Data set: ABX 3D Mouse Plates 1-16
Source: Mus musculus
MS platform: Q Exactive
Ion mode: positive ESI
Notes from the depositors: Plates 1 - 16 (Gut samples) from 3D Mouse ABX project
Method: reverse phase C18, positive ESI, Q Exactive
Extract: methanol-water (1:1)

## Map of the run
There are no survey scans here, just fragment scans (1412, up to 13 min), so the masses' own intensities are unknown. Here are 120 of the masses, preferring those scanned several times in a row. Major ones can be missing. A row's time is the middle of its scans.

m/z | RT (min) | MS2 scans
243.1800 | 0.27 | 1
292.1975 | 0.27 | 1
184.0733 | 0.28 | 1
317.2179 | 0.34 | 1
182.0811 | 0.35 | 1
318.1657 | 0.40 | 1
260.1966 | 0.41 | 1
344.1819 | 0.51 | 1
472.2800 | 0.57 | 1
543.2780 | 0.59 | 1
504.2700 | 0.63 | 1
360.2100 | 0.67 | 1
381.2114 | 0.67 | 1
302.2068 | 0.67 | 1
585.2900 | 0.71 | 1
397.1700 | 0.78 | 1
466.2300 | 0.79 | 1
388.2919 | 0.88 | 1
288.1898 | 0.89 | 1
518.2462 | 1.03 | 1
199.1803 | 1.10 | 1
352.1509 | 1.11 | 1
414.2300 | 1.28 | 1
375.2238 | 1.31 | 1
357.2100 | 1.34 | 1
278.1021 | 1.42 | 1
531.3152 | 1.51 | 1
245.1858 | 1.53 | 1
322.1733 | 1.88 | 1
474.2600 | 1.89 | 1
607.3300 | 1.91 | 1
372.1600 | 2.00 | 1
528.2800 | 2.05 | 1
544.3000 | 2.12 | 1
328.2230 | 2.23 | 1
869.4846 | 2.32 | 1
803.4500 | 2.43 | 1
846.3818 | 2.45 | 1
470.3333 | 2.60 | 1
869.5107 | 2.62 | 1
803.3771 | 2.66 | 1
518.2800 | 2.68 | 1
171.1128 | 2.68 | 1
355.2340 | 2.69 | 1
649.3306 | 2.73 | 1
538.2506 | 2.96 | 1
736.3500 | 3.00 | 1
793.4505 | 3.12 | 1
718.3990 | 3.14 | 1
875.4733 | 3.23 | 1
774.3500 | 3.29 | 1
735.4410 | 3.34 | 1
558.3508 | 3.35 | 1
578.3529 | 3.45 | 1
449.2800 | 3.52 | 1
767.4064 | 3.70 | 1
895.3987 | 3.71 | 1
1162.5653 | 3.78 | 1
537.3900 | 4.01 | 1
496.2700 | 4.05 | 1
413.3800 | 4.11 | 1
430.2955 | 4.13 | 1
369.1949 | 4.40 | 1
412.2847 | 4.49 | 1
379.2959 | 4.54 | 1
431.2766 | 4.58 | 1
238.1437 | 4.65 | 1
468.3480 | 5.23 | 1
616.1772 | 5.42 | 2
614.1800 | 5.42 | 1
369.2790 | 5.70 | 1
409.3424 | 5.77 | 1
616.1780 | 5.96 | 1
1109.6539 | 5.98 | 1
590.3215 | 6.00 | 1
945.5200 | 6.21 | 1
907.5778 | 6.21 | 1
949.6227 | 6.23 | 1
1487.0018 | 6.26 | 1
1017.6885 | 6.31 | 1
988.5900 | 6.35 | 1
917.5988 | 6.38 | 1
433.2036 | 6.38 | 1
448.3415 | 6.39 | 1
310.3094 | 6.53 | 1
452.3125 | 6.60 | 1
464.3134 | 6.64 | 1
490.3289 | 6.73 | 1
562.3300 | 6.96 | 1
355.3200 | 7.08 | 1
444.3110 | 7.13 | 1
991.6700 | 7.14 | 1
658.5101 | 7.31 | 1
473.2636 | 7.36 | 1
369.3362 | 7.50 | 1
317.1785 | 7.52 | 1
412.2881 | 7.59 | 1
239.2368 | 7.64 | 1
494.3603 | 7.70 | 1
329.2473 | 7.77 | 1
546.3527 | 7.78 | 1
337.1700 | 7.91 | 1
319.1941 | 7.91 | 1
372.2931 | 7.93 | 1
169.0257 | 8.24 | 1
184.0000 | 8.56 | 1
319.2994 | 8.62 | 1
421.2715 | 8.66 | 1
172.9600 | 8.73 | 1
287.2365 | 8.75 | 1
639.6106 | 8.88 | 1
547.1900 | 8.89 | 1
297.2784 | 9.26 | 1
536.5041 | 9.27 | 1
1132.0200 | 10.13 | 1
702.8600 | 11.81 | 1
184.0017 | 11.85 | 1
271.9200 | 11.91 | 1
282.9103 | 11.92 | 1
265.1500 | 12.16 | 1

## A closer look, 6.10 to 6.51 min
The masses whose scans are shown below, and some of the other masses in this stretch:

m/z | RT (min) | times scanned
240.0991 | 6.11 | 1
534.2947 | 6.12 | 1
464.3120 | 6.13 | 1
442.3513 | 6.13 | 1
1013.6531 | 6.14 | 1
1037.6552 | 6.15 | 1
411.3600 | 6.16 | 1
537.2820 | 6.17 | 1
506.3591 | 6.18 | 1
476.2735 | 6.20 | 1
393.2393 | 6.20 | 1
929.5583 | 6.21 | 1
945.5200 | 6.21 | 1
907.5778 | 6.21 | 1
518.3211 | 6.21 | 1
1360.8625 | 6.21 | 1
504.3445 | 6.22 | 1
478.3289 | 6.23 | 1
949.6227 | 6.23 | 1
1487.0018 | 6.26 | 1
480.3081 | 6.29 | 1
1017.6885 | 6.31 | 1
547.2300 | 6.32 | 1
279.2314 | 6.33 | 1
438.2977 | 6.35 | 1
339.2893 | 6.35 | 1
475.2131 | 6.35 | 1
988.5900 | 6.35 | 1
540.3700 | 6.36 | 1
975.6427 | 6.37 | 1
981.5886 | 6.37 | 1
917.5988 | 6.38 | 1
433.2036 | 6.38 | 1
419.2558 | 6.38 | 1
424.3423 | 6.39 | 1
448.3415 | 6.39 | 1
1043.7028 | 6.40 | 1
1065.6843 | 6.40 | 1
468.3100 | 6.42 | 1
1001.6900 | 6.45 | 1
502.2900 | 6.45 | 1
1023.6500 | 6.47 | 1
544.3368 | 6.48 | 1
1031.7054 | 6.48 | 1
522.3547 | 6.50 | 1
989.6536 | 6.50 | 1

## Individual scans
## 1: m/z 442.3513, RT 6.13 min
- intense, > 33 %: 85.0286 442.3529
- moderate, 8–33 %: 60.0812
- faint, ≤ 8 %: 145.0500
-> CAR 18:1;O, C25H47NO5, [M+H]+; acylcarnitine by its class-specific fragments.
Peaks: 60.0812 C3H10N+; 85.0286 C4H5O2+; 145.0500 C6H9O4+; 442.3529 C25H48NO5+ (precursor)

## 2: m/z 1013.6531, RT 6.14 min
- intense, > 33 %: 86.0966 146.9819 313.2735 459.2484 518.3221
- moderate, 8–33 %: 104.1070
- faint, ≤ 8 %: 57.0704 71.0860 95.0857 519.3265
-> Composition C48H100N2NaO14P2+; not identified further. Confidence 0.96. Class: Glycerophospholipids.
Peaks: 57.0704 C4H9+; 71.0860 C5H11+; 86.0966 C5H12N+; 95.0857 C7H11+; 104.1070 C5H14NO+; 146.9819 C2H5NaO4P+; 518.3221 C24H50NNaO7P+

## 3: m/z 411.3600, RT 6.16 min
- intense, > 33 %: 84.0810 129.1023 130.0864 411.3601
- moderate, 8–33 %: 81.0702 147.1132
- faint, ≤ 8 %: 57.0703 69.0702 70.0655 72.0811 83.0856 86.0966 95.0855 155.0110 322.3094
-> Likely formula C24H46N2O3 ([M+H]+, ion C24H47N2O3+). Confidence 0.98.
Peaks: 57.0703 C4H9+; 69.0702 C5H9+; 70.0655 C4H8N+; 72.0811 C4H10N+; 81.0702 C6H9+; 83.0856 C6H11+; 84.0810 C5H10N+; 86.0966 C5H12N+; 95.0855 C7H11+; 130.0864 C6H12NO2+; 147.1132 C6H15N2O2+; 411.3601 C24H47N2O3+ (precursor)

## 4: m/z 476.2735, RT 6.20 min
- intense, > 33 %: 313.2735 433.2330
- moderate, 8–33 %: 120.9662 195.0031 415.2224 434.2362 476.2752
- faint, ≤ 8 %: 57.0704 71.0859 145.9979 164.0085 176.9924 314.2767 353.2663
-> [M+Na]+ of LPE 16:0, C21H44NO7P; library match, given at the level the spectrum supports.
Peaks: 57.0704 C4H9+; 71.0859 C5H11+; 145.9979 C2H6NNaO3P+; 164.0085 C2H8NNaO4P+; 176.9924 C3H7NaO5P+; 195.0031 C3H9NaO6P+; 313.2735 C19H37O3+; 353.2663 C19H38NaO4+; 415.2224 C19H37NaO6P+ loss of C2H7NO; 433.2330 C19H39NaO7P+ loss of C2H5N; 476.2752 C21H44NNaO7P+ (precursor)

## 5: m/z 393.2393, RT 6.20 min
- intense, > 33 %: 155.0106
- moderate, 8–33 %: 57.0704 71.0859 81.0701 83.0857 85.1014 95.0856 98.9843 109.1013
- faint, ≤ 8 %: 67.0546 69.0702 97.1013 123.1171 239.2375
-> Composition C19H38O6P+; not identified further. Confidence 1.00.
Peaks: 57.0704 C4H9+; 67.0546 C5H7+; 69.0702 C5H9+; 71.0859 C5H11+; 81.0701 C6H9+; 83.0857 C6H11+; 85.1014 C6H13+; 95.0856 C7H11+; 97.1013 C7H13+; 98.9843 H4O4P+; 109.1013 C8H13+; 123.1171 C9H15+; 155.0106 C3H8O5P+; 239.2375 C16H31O+

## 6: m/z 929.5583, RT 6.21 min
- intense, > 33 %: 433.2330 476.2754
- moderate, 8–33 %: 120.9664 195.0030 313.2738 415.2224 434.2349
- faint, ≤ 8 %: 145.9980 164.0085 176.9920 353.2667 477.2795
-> Comes out with scan 4, and together they fit one molecule, C21H44NO7P, as [M+Na]+ there and [2M+Na]+ here. So this ion is probably C42H88N2NaO14P2+.
Peaks: 145.9980 C2H6NNaO3P+; 164.0085 C2H8NNaO4P+; 176.9920 C3H7NaO5P+; 353.2667 C19H38NaO4+; 476.2754 C21H44NNaO7P+

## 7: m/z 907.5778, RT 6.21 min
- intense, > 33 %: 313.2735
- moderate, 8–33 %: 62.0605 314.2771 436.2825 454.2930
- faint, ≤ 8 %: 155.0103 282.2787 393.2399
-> Composition C42H89N2O14P2+; not identified further. Confidence 0.99. Class: Glycerophospholipids.
Peaks: 62.0605 C2H8NO+; 155.0103 C3H8O5P+; 282.2787 C18H36NO+; 313.2735 C19H37O3+; 436.2825 C21H43NO6P+; 454.2930 C21H45NO7P+

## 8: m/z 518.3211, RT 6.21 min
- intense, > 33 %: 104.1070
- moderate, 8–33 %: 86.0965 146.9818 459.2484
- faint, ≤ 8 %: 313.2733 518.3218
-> C24H50NO7P, seen as [M+Na]+: LPC 16:0.
Peaks: 86.0965 C5H12N+; 104.1070 C5H14NO+; 146.9818 C2H5NaO4P+; 313.2733 C19H37O3+; 459.2484 C21H41NaO7P+ loss of C3H9N; 518.3218 C24H50NNaO7P+ (precursor)

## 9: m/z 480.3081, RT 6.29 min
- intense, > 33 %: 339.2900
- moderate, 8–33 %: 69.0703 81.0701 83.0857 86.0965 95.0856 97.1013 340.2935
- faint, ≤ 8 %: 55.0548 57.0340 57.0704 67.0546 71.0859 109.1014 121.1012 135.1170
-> [M+H]+ of LPE 18:1, C23H46NO7P (rule-based lipid annotation). The chain is known only by its carbons and double bonds.
Peaks: 55.0548 C4H7+; 57.0340 C3H5O+; 57.0704 C4H9+; 67.0546 C5H7+; 69.0703 C5H9+; 71.0859 C5H11+; 81.0701 C6H9+; 83.0857 C6H11+; 95.0856 C7H11+; 97.1013 C7H13+; 109.1014 C8H13+; 121.1012 C9H13+; 135.1170 C10H15+; 339.2900 C21H39O3+

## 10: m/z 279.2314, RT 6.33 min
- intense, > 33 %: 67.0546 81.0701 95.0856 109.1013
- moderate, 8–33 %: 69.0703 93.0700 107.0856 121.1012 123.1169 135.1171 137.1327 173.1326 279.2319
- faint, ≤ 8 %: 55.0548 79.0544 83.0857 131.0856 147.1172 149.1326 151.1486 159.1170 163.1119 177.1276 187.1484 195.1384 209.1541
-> Composition C18H31O2+; not identified further. Confidence 1.00.
Peaks: 55.0548 C4H7+; 67.0546 C5H7+; 69.0703 C5H9+; 79.0544 C6H7+; 81.0701 C6H9+; 83.0857 C6H11+; 93.0700 C7H9+; 95.0856 C7H11+; 107.0856 C8H11+; 109.1013 C8H13+; 121.1012 C9H13+; 123.1169 C9H15+; 131.0856 C10H11+; 135.1171 C10H15+; 137.1327 C10H17+; 147.1172 C11H15+; 149.1326 C11H17+; 151.1486 C11H19+; 163.1119 C11H15O+; 177.1276 C12H17O+; 195.1384 C12H19O2+ loss of C6H12; 209.1541 C13H21O2+ loss of C5H10; 279.2319 C18H31O2+ (precursor)

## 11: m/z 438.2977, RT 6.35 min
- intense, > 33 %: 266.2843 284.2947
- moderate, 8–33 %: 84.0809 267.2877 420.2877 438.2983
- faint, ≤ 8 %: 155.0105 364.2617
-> Lipid LPE O-16:1 (C21H44NO6P, [M+H]+), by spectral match. (ether lysophosphatidylethanolamine).
Peaks: 84.0809 C5H10N+; 155.0105 C3H8O5P+; 266.2843 C18H36N+; 284.2947 C18H38NO+; 364.2617 C18H39NO4P+ loss of C3H6O2; 420.2877 C21H43NO5P+ loss of H2O; 438.2983 C21H45NO6P+ (precursor)

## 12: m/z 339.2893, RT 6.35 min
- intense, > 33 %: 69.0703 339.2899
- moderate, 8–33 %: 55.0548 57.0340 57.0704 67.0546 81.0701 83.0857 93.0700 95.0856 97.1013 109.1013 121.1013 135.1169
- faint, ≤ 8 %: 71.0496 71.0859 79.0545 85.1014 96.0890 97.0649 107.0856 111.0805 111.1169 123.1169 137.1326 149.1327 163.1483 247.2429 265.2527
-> Composition C21H39O3+; not identified further. Confidence 1.00. Class: Glycerolipids.
Peaks: 55.0548 C4H7+; 57.0340 C3H5O+; 57.0704 C4H9+; 67.0546 C5H7+; 69.0703 C5H9+; 71.0496 C4H7O+; 71.0859 C5H11+; 79.0545 C6H7+; 81.0701 C6H9+; 83.0857 C6H11+; 85.1014 C6H13+; 93.0700 C7H9+; 95.0856 C7H11+; 97.0649 C6H9O+; 97.1013 C7H13+; 107.0856 C8H11+; 109.1013 C8H13+; 111.0805 C7H11O+; 111.1169 C8H15+; 121.1013 C9H13+; 123.1169 C9H15+; 135.1169 C10H15+; 137.1326 C10H17+; 149.1327 C11H17+; 163.1483 C12H19+; 247.2429 C18H31+ loss of C3H8O3; 265.2527 C18H33O+ loss of C3H6O2; 339.2899 C21H39O3+ (precursor)

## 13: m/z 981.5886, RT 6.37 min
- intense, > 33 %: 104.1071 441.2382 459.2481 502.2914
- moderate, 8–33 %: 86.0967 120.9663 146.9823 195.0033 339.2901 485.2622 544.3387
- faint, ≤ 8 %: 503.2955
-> Ion formula probably C46H92N2NaO14P2+. Another ion of the same compound would help confirm this. Confidence 0.77.
Peaks: 86.0967 C5H12N+; 104.1071 C5H14NO+; 146.9823 C2H5NaO4P+

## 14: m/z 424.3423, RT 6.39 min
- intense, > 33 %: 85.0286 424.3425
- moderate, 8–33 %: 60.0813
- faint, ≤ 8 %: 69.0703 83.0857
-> Composition C25H46NO4+; not identified further. Confidence 1.00. Class: Fatty Acyls.
Peaks: 60.0813 C3H10N+; 69.0703 C5H9+; 83.0857 C6H11+; 85.0286 C4H5O2+; 424.3425 C25H46NO4+ (precursor)

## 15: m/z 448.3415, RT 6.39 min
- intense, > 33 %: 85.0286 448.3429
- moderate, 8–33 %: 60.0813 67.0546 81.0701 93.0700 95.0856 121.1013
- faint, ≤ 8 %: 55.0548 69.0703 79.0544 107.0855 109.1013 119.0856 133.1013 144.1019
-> C27H45NO4, seen as [M+H]+: CAR 20:4.
Peaks: 55.0548 C4H7+; 60.0813 C3H10N+; 67.0546 C5H7+; 69.0703 C5H9+; 79.0544 C6H7+; 81.0701 C6H9+; 85.0286 C4H5O2+; 93.0700 C7H9+; 95.0856 C7H11+; 107.0855 C8H11+; 109.1013 C8H13+; 119.0856 C9H11+; 121.1013 C9H13+; 133.1013 C10H13+; 144.1019 C7H14NO2+; 448.3429 C27H46NO4+ (precursor)

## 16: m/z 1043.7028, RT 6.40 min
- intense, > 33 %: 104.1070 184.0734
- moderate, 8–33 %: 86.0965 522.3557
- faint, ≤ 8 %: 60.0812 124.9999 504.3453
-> Composition C52H105N2O14P2+; not identified further. Confidence 0.99. Class: Glycerophospholipids.
Peaks: 60.0812 C3H10N+; 86.0965 C5H12N+; 104.1070 C5H14NO+; 124.9999 C2H6O4P+; 184.0734 C5H15NO4P+; 504.3453 C26H51NO6P+

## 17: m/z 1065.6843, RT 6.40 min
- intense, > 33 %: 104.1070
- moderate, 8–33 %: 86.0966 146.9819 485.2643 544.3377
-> Composition C52H104N2NaO14P2+; not identified further. Confidence 0.99. Class: Glycerophospholipids.
Peaks: 86.0966 C5H12N+; 104.1070 C5H14NO+; 146.9819 C2H5NaO4P+

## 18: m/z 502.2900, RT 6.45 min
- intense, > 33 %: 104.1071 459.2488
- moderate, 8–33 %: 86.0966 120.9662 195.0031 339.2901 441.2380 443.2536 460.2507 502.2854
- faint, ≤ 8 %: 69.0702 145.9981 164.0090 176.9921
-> Likely the lipid LPE 18:1 (C23H46NO7P, [M+Na]+). Confidence 0.86.
Peaks: 69.0702 C5H9+; 86.0966 C5H12N+; 104.1071 C5H14NO+; 145.9981 C2H6NNaO3P+; 164.0090 C2H8NNaO4P+; 176.9921 C3H7NaO5P+; 195.0031 C3H9NaO6P+; 339.2901 C21H39O3+; 441.2380 C21H39NaO6P+ loss of C2H7NO; 443.2536 C21H41NaO6P+ loss of C2H5NO; 459.2488 C21H41NaO7P+ loss of C2H5N; 502.2854 C23H46NNaO7P+ (precursor)

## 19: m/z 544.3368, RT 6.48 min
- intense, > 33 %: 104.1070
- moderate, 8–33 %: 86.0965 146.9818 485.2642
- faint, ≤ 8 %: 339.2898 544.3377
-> LPC 18:1, C26H52NO7P, [M+Na]+ (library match).
Peaks: 86.0965 C5H12N+; 104.1070 C5H14NO+; 146.9818 C2H5NaO4P+; 339.2898 C21H39O3+; 485.2642 C23H43NaO7P+ loss of C3H9N; 544.3377 C26H52NNaO7P+ (precursor)

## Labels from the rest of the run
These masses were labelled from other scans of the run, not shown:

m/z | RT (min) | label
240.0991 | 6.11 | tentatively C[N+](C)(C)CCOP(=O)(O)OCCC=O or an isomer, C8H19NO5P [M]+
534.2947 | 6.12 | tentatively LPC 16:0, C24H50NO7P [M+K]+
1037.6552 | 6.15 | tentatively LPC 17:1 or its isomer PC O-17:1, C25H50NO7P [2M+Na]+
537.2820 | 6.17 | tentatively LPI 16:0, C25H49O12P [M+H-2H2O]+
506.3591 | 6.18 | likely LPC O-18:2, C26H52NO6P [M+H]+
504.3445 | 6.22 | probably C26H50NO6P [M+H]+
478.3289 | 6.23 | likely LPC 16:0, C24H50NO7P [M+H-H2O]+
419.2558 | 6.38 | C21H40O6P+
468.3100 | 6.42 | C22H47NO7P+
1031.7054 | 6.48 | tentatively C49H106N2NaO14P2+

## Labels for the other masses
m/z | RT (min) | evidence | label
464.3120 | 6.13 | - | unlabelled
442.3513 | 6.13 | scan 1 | CAR 18:1;O, C25H47NO5 [M+H]+
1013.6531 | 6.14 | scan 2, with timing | probably [2M+Na]+ of the molecule that gives 518.3211 (putatively LPC 16:0)
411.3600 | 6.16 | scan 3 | probably C24H46N2O3 [M+H]+
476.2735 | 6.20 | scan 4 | putatively LPE 16:0, C21H44NO7P [M+Na]+
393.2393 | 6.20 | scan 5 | C19H38O6P+
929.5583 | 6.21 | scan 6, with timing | probably [2M+Na]+ of the molecule that gives 476.2735 (putatively LPE 16:0)
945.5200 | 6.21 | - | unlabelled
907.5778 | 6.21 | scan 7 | C42H89N2O14P2+
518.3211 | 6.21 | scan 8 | putatively LPC 16:0, C24H50NO7P [M+Na]+
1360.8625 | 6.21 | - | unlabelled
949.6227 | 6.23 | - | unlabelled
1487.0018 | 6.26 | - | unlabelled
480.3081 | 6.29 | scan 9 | LPE 18:1, C23H46NO7P [M+H]+
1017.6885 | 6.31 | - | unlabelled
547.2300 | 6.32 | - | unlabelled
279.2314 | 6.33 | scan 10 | C18H31O2+
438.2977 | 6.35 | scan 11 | putatively LPE O-16:1, C21H44NO6P [M+H]+
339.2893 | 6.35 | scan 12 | C21H39O3+
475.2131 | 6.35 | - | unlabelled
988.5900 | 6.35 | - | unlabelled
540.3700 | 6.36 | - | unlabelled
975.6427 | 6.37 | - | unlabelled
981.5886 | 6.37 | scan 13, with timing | probably [2M+Na]+ of the molecule that gives 502.2900 (likely LPE 18:1)
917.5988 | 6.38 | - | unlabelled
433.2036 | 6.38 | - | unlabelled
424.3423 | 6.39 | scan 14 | C25H46NO4+
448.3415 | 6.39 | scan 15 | putatively CAR 20:4, C27H45NO4 [M+H]+
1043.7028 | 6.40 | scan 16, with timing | probably [2M+H]+ of the molecule that gives 544.3368 (putatively LPC 18:1)
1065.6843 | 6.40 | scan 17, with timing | probably [2M+Na]+ of the molecule that gives 544.3368 (putatively LPC 18:1)
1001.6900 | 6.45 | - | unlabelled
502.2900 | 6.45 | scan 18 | likely LPE 18:1, C23H46NO7P [M+Na]+
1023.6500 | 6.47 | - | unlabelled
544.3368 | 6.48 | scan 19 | putatively LPC 18:1, C26H52NO7P [M+Na]+
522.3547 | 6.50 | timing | probably [M+H]+ of the molecule that gives 544.3368 (putatively LPC 18:1)
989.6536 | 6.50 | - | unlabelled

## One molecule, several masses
- At 6.20 min, 2 masses probably come from one molecule, putatively LPE 16:0 (C21H44NO7P): 476.2735 [M+Na]+ and 929.5583 [2M+Na]+.
- At 6.21 min, 2 masses probably come from one molecule, putatively LPC 16:0 (C24H50NO7P): 518.3211 [M+Na]+ and 1013.6531 [2M+Na]+.
- At 6.45 min, 2 masses probably come from one molecule, likely LPE 18:1 (C23H46NO7P): 502.2900 [M+Na]+ and 981.5886 [2M+Na]+.
- At 6.48 min, 4 masses probably come from one molecule, putatively LPC 18:1 (C26H52NO7P): 544.3368 [M+Na]+, 522.3547 [M+H]+, 1043.7028 [2M+H]+ and 1065.6843 [2M+Na]+.